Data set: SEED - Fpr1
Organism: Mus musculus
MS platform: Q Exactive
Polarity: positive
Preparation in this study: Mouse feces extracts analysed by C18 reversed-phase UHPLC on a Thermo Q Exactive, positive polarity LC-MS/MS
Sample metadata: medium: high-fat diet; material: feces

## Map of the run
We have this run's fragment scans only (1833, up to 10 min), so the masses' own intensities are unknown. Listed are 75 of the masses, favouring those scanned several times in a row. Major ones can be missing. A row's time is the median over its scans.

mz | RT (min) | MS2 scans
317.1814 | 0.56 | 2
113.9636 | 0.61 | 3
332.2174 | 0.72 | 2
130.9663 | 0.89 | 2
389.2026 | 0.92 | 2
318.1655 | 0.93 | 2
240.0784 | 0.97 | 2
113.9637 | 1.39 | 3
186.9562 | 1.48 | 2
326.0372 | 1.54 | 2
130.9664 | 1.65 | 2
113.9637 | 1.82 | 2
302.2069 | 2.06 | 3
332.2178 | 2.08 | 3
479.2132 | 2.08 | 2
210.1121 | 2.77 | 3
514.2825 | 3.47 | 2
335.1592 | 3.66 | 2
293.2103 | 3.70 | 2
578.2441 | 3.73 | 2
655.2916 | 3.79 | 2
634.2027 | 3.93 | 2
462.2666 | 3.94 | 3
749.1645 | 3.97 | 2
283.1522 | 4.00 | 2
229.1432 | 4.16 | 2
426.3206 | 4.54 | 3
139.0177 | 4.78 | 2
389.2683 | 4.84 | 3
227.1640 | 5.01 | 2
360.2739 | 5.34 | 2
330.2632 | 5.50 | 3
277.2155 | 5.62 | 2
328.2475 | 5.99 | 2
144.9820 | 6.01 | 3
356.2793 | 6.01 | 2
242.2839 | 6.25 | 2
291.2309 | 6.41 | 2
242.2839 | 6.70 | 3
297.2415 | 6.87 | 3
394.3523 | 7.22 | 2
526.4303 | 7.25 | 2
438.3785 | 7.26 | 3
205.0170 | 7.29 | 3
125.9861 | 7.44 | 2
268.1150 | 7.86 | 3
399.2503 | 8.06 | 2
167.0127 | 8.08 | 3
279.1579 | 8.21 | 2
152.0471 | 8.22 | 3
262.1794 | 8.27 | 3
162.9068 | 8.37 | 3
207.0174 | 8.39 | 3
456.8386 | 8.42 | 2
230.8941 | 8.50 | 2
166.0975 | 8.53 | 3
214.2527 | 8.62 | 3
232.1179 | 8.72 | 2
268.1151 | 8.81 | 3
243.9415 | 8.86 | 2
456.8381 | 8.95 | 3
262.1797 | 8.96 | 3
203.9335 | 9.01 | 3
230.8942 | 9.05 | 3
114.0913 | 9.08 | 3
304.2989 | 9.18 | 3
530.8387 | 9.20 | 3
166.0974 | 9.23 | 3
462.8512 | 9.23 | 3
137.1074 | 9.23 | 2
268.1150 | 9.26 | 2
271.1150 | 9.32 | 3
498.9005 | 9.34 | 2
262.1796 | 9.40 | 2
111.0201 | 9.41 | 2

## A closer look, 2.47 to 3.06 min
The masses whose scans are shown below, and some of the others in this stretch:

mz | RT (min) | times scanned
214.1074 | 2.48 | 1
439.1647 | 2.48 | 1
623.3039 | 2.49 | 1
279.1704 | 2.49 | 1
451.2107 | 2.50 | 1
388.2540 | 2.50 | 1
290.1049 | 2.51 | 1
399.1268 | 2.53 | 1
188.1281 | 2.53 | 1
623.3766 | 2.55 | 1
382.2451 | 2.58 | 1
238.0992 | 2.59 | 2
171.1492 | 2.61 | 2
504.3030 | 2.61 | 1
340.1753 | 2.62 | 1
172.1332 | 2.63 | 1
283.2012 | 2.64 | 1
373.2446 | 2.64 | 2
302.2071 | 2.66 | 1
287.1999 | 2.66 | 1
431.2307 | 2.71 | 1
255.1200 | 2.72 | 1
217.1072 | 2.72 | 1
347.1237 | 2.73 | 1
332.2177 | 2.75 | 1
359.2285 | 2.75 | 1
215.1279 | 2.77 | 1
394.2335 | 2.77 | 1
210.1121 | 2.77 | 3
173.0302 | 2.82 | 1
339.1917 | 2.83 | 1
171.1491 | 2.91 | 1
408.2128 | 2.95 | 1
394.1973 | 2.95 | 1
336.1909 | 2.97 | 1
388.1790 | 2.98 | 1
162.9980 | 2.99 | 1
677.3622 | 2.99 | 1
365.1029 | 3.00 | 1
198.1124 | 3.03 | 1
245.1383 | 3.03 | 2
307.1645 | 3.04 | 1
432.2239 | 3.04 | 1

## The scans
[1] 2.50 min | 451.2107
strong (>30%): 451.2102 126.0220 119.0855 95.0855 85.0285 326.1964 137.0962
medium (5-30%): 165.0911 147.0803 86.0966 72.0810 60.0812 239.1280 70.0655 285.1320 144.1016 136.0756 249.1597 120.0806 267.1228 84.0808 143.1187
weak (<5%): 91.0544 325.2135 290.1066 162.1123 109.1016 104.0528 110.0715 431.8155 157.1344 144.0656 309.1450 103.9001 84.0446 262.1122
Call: Best ion formula, uncertain: C19H35N2O8S+. A better scan would help confirm this.
Peaks:
60.0812 C3H10N+
70.0655 C4H8N+
72.0810 C4H10N+
84.0446 C4H6NO+
84.0808 C5H10N+
85.0285 C4H5O2+
86.0966 C5H12N+
91.0544 C7H7+
95.0855 C7H11+
104.0528 C4H10NS+
109.1016 C8H13+
119.0855 C9H11+
120.0806 C8H10N+
126.0220 C2H8NO3S+
136.0756 C8H10NO+
137.0962 C9H13O+
143.1187 C7H15N2O+
144.0656 C6H10NO3+
144.1016 C7H14NO2+
147.0803 C10H11O+
157.1344 C8H17N2O+
162.1123 C7H16NO3+
165.0911 C10H13O2+
239.1280 C13H19O4+
249.1597 C14H21N2O2+
267.1228 C14H19O5+
285.1320 C14H21O6+
290.1066 C12H20NO5S+
326.1964 C17H28NO5+
451.2102 C19H35N2O8S+ (precursor)
Candidates for C19H34N2O8S [M+H]+, with the chance of each:
C[N+](C)(C)CC(CC(=O)[O-])OC(=O)CCCCCCC=CC(=O)NCCS(=O)(=O)O (in silico) 0.11
none of these 0.89

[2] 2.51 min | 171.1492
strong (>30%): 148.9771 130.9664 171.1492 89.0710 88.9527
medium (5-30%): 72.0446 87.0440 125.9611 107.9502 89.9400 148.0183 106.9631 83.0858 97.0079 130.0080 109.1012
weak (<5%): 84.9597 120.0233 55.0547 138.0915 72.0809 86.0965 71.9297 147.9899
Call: Ion C9H19N2O+, likely [M+H]+ of C9H18N2O; structure open. Much of the strong signal is not assigned to this ion.

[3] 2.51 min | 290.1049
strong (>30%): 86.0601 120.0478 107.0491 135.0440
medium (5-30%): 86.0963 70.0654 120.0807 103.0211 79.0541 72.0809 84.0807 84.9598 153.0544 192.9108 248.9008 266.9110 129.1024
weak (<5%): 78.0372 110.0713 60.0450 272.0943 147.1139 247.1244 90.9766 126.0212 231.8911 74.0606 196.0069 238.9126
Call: Candidate ion formulas, none certain: C12H20NO5S+ 0.90. Top candidate: [M+H]+ of C12H19NO5S. Assuming C12H20NO5S+: assigned ions: 153.0544 C8H9O3+, 135.0440 C8H7O2+, 120.0807 C8H10N+, 120.0478 C4H10NOS+, 107.0491 C7H7O+, 103.0211 C4H7OS+, 86.0963 C5H12N+, 86.0601 C4H8NO+, 84.0807 C5H10N+, 79.0541 C6H7+, 78.0372 C2H8NS+, 72.0809 C4H10N+, 70.0654 C4H8N+.

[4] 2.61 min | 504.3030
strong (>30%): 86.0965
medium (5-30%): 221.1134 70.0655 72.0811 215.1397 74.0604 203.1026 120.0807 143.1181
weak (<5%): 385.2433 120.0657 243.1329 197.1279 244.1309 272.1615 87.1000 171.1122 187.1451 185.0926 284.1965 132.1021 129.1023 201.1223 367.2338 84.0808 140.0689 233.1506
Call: Fragments with one fitting formula: 143.1181 C7H15N2O+, 120.0807 C8H10N+, 86.0965 C5H12N+, 74.0604 C3H8NO+, 72.0811 C4H10N+, 70.0655 C4H8N+.

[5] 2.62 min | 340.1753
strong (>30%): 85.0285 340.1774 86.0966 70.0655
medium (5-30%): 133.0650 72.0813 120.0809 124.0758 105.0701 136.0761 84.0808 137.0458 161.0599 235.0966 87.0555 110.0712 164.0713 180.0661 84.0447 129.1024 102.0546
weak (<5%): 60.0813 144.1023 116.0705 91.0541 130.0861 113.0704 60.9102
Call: Tentatively the lipid CAR 10:4;O2 (C17H25NO6, [M+H]+).
Peaks:
60.0813 C3H10N+
70.0655 C4H8N+
72.0813 C4H10N+
84.0447 C4H6NO+
84.0808 C5H10N+
85.0285 C4H5O2+
86.0966 C5H12N+
91.0541 C7H7+
102.0546 C4H8NO2+
105.0701 C8H9+
116.0705 C5H10NO2+
120.0809 C8H10N+
124.0758 C7H10NO+
130.0861 C6H12NO2+
133.0650 C9H9O+
136.0761 C8H10NO+
144.1023 C7H14NO2+
161.0599 C10H9O2+
164.0713 C9H10NO2+
180.0661 C9H10NO3+
235.0966 C13H15O4+
340.1774 C17H26NO6+ (precursor)

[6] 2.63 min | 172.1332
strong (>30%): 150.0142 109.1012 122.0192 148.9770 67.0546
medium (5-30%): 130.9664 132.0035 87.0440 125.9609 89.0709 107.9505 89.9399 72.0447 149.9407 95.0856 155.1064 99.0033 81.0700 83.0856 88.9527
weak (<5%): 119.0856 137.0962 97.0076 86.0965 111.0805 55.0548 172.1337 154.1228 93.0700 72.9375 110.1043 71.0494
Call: Ion C9H18NO2+, likely [M+NH4]+ of C9H14O2; structure open. Much of the strong signal is not assigned to this ion.

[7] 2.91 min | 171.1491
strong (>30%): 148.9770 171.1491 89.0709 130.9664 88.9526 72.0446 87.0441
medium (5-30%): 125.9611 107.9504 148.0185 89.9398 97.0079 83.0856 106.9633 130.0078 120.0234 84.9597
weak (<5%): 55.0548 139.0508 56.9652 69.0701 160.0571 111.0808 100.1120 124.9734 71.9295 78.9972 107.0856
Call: Ion C9H19N2O+, likely [M+H]+ of C9H18N2O; structure open. Much of the strong signal is not assigned to this ion.

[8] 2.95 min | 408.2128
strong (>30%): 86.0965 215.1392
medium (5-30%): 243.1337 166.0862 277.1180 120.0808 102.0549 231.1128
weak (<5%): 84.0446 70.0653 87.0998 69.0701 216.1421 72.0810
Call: [M+H]+ of C20H29N3O6; a weak lead is Ile-Glu-Phe, CCC(C)C(N)C(=O)NC(CCC(=O)O)C(=O)NC(Cc1ccccc1)C(=O)O or something close to it.
Peaks:
84.0446 C4H6NO+
86.0965 C5H12N+
102.0549 C4H8NO2+
120.0808 C8H10N+
166.0862 C9H12NO2+
215.1392 C10H19N2O3+
231.1128 C13H15N2O2+
243.1337 C11H19N2O4+
277.1180 C14H17N2O4+
Candidates for C20H29N3O6 [M+H]+, with the chance of each:
Ile-Glu-Phe, CCC(C)C(N)C(=O)NC(CCC(=O)O)C(=O)NC(Cc1ccccc1)C(=O)O 0.34
Leu-Glu-Phe, CC(C)CC(N)C(=O)NC(CCC(=O)O)C(=O)NC(Cc1ccccc1)C(=O)O 0.09
Glu-Ile-Phe, CCC(C)C(NC(=O)C(N)CCC(=O)O)C(=O)NC(Cc1ccccc1)C(=O)O 0.04
none of these 0.53

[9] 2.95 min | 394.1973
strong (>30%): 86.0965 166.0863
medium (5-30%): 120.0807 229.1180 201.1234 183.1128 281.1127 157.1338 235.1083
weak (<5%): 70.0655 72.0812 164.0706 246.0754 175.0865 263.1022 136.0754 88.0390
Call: Ion C19H28N3O6+, likely [M+H]+ of C19H27N3O6; structure open.
Peaks:
70.0655 C4H8N+
86.0965 C5H12N+
120.0807 C8H10N+
157.1338 C8H17N2O+
166.0863 C9H12NO2+
183.1128 C9H15N2O2+
201.1234 C9H17N2O3+
229.1180 C10H17N2O4+
235.1083 C12H15N2O3+
281.1127 C13H17N2O5+

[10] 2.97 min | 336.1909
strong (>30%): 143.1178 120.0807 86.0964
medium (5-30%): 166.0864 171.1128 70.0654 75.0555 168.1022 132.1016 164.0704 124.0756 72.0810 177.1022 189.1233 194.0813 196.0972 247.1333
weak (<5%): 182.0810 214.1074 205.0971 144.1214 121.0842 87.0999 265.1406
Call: [M+H]+ of C17H25N3O4; a weak lead is Gly-Leu-Phe, CC(C)CC(NC(=O)CN)C(=O)NC(Cc1ccccc1)C(=O)O or something close to it.
Peaks:
70.0654 C4H8N+
72.0810 C4H10N+
75.0555 C2H7N2O+
86.0964 C5H12N+
120.0807 C8H10N+
124.0756 C7H10NO+
132.1016 C6H14NO2+
143.1178 C7H15N2O+
164.0704 C9H10NO2+
166.0864 C9H12NO2+
168.1022 C9H14NO2+
171.1128 C8H15N2O2+
177.1022 C10H13N2O+
182.0810 C9H12NO3+
189.1233 C8H17N2O3+
194.0813 C10H12NO3+
196.0972 C10H14NO3+
214.1074 C10H16NO4+
247.1333 C15H19O3+
Candidates for C17H25N3O4 [M+H]+, with the chance of each:
Gly-Leu-Phe, CC(C)CC(NC(=O)CN)C(=O)NC(Cc1ccccc1)C(=O)O 0.29
Gly-Phe-Leu, CC(C)CC(NC(=O)C(Cc1ccccc1)NC(=O)CN)C(=O)O 0.05
Gly-Phe-Ile, CCC(C)C(NC(=O)C(Cc1ccccc1)NC(=O)CN)C(=O)O 0.05
Gly-Ile-Phe, CCC(C)C(NC(=O)CN)C(=O)NC(Cc1ccccc1)C(=O)O 0.05
none of these 0.56

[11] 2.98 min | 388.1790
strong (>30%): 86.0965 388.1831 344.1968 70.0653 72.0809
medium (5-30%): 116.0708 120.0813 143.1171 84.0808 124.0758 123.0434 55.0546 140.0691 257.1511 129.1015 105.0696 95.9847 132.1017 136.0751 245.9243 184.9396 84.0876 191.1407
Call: Fragments with one fitting formula: 132.1017 C6H14NO2+, 124.0758 C7H10NO+, 120.0813 C8H10N+, 116.0708 C5H10NO2+, 105.0696 C8H9+, 86.0965 C5H12N+, 84.0808 C5H10N+, 72.0809 C4H10N+, 70.0653 C4H8N+, 55.0546 C4H7+.

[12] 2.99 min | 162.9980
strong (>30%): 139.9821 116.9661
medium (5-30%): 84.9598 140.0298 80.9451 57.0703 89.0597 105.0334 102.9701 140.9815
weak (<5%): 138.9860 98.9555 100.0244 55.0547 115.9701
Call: Likely inorganic or metal-containing ion.

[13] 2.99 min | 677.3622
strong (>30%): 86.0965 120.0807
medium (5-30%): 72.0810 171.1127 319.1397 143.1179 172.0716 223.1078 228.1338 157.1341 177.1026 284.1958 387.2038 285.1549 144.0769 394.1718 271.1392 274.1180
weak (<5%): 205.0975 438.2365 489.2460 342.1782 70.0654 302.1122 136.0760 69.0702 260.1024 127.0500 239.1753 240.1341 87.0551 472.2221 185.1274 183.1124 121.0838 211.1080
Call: Best ion formula, uncertain: C36H49N6O7+. This spectrum alone may not be enough to confirm it.
Peaks:
72.0810 C4H10N+
86.0965 C5H12N+
120.0807 C8H10N+
143.1179 C7H15N2O+
144.0769 C5H10N3O2+
157.1341 C8H17N2O+
171.1127 C8H15N2O2+
172.0716 C6H10N3O3+
177.1026 C10H13N2O+
223.1078 C11H15N2O3+
228.1338 C10H18N3O3+
271.1392 C11H19N4O4+
274.1180 C14H16N3O3+
284.1958 C14H26N3O3+
285.1549 C12H21N4O4+
319.1397 C15H19N4O4+
394.1718 C17H24N5O6+

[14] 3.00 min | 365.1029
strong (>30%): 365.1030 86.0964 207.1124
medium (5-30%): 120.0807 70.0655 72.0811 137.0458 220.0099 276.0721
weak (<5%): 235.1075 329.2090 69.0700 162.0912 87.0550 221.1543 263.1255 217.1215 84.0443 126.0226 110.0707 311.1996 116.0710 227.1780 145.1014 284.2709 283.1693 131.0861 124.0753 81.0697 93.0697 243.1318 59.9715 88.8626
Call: Fragments with one fitting formula: 145.1014 C11H13+, 137.0458 C5H5N4O+, 120.0807 C8H10N+, 116.0710 C5H10NO2+, 110.0707 C5H8N3+, 87.0550 C3H7N2O+, 86.0964 C5H12N+, 84.0443 C4H6NO+, 72.0811 C4H10N+, 70.0655 C4H8N+, 69.0700 C5H9+. Candidate ion formulas, none certain: C14H17N6O4S+ 0.08.

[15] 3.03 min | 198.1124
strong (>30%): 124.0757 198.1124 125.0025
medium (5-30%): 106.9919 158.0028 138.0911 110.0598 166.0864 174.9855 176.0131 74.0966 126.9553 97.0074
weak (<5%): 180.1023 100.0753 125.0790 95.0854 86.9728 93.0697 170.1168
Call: Best ion formula, uncertain: C10H16NO3+.
Peaks:
74.0966 C4H12N+
110.0598 C6H8NO+
124.0757 C7H10NO+
138.0911 C8H12NO+
166.0864 C9H12NO2+
198.1124 C10H16NO3+ (precursor)

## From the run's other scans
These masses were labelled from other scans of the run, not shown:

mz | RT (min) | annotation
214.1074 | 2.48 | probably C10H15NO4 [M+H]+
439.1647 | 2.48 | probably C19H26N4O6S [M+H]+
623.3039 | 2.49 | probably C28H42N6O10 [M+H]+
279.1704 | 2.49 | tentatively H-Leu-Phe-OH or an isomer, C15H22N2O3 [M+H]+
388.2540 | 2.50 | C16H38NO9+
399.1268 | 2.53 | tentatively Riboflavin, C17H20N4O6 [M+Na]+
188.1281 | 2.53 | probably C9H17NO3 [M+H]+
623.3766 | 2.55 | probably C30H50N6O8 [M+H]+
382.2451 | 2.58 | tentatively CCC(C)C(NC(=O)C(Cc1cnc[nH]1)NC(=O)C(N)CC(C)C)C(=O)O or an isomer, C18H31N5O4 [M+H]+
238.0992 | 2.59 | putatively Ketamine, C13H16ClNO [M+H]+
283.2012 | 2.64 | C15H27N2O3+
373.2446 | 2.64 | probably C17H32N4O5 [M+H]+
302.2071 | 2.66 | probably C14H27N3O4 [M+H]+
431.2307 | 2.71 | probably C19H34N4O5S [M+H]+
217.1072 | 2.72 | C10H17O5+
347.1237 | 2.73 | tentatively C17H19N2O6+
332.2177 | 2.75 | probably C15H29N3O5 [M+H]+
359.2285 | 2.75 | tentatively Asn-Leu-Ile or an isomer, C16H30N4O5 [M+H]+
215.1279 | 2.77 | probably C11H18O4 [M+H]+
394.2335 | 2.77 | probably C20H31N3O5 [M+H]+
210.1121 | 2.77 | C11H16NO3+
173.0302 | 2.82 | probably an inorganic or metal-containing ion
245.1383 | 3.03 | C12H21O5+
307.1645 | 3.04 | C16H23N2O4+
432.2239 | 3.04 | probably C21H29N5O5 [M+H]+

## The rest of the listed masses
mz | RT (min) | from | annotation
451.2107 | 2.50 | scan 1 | tentatively C19H35N2O8S+
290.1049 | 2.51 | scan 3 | no label
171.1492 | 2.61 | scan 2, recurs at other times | probably C9H18N2O [M+H]+ (the spectrum may be mixed) (perhaps background, or a peak's tail)
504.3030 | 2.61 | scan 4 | no label
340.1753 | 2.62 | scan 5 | tentatively CAR 10:4;O2, C17H25NO6 [M+H]+
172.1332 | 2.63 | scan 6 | probably C9H14O2 [M+NH4]+ (the spectrum may be mixed)
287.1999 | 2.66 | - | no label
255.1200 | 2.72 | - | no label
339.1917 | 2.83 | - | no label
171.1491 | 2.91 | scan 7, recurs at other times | probably C9H18N2O [M+H]+ (the spectrum may be mixed) (perhaps background, or a peak's tail)
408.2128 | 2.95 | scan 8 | tentatively Ile-Glu-Phe or an isomer, C20H29N3O6 [M+H]+
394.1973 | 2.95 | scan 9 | probably C19H27N3O6 [M+H]+
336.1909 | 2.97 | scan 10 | tentatively Gly-Leu-Phe or an isomer, C17H25N3O4 [M+H]+
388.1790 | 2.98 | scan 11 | no label
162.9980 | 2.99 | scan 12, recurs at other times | probably an inorganic or metal-containing ion (perhaps background, or a peak's tail)
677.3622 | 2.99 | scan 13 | tentatively C36H49N6O7+
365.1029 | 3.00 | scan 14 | no label
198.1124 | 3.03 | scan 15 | tentatively C10H16NO3+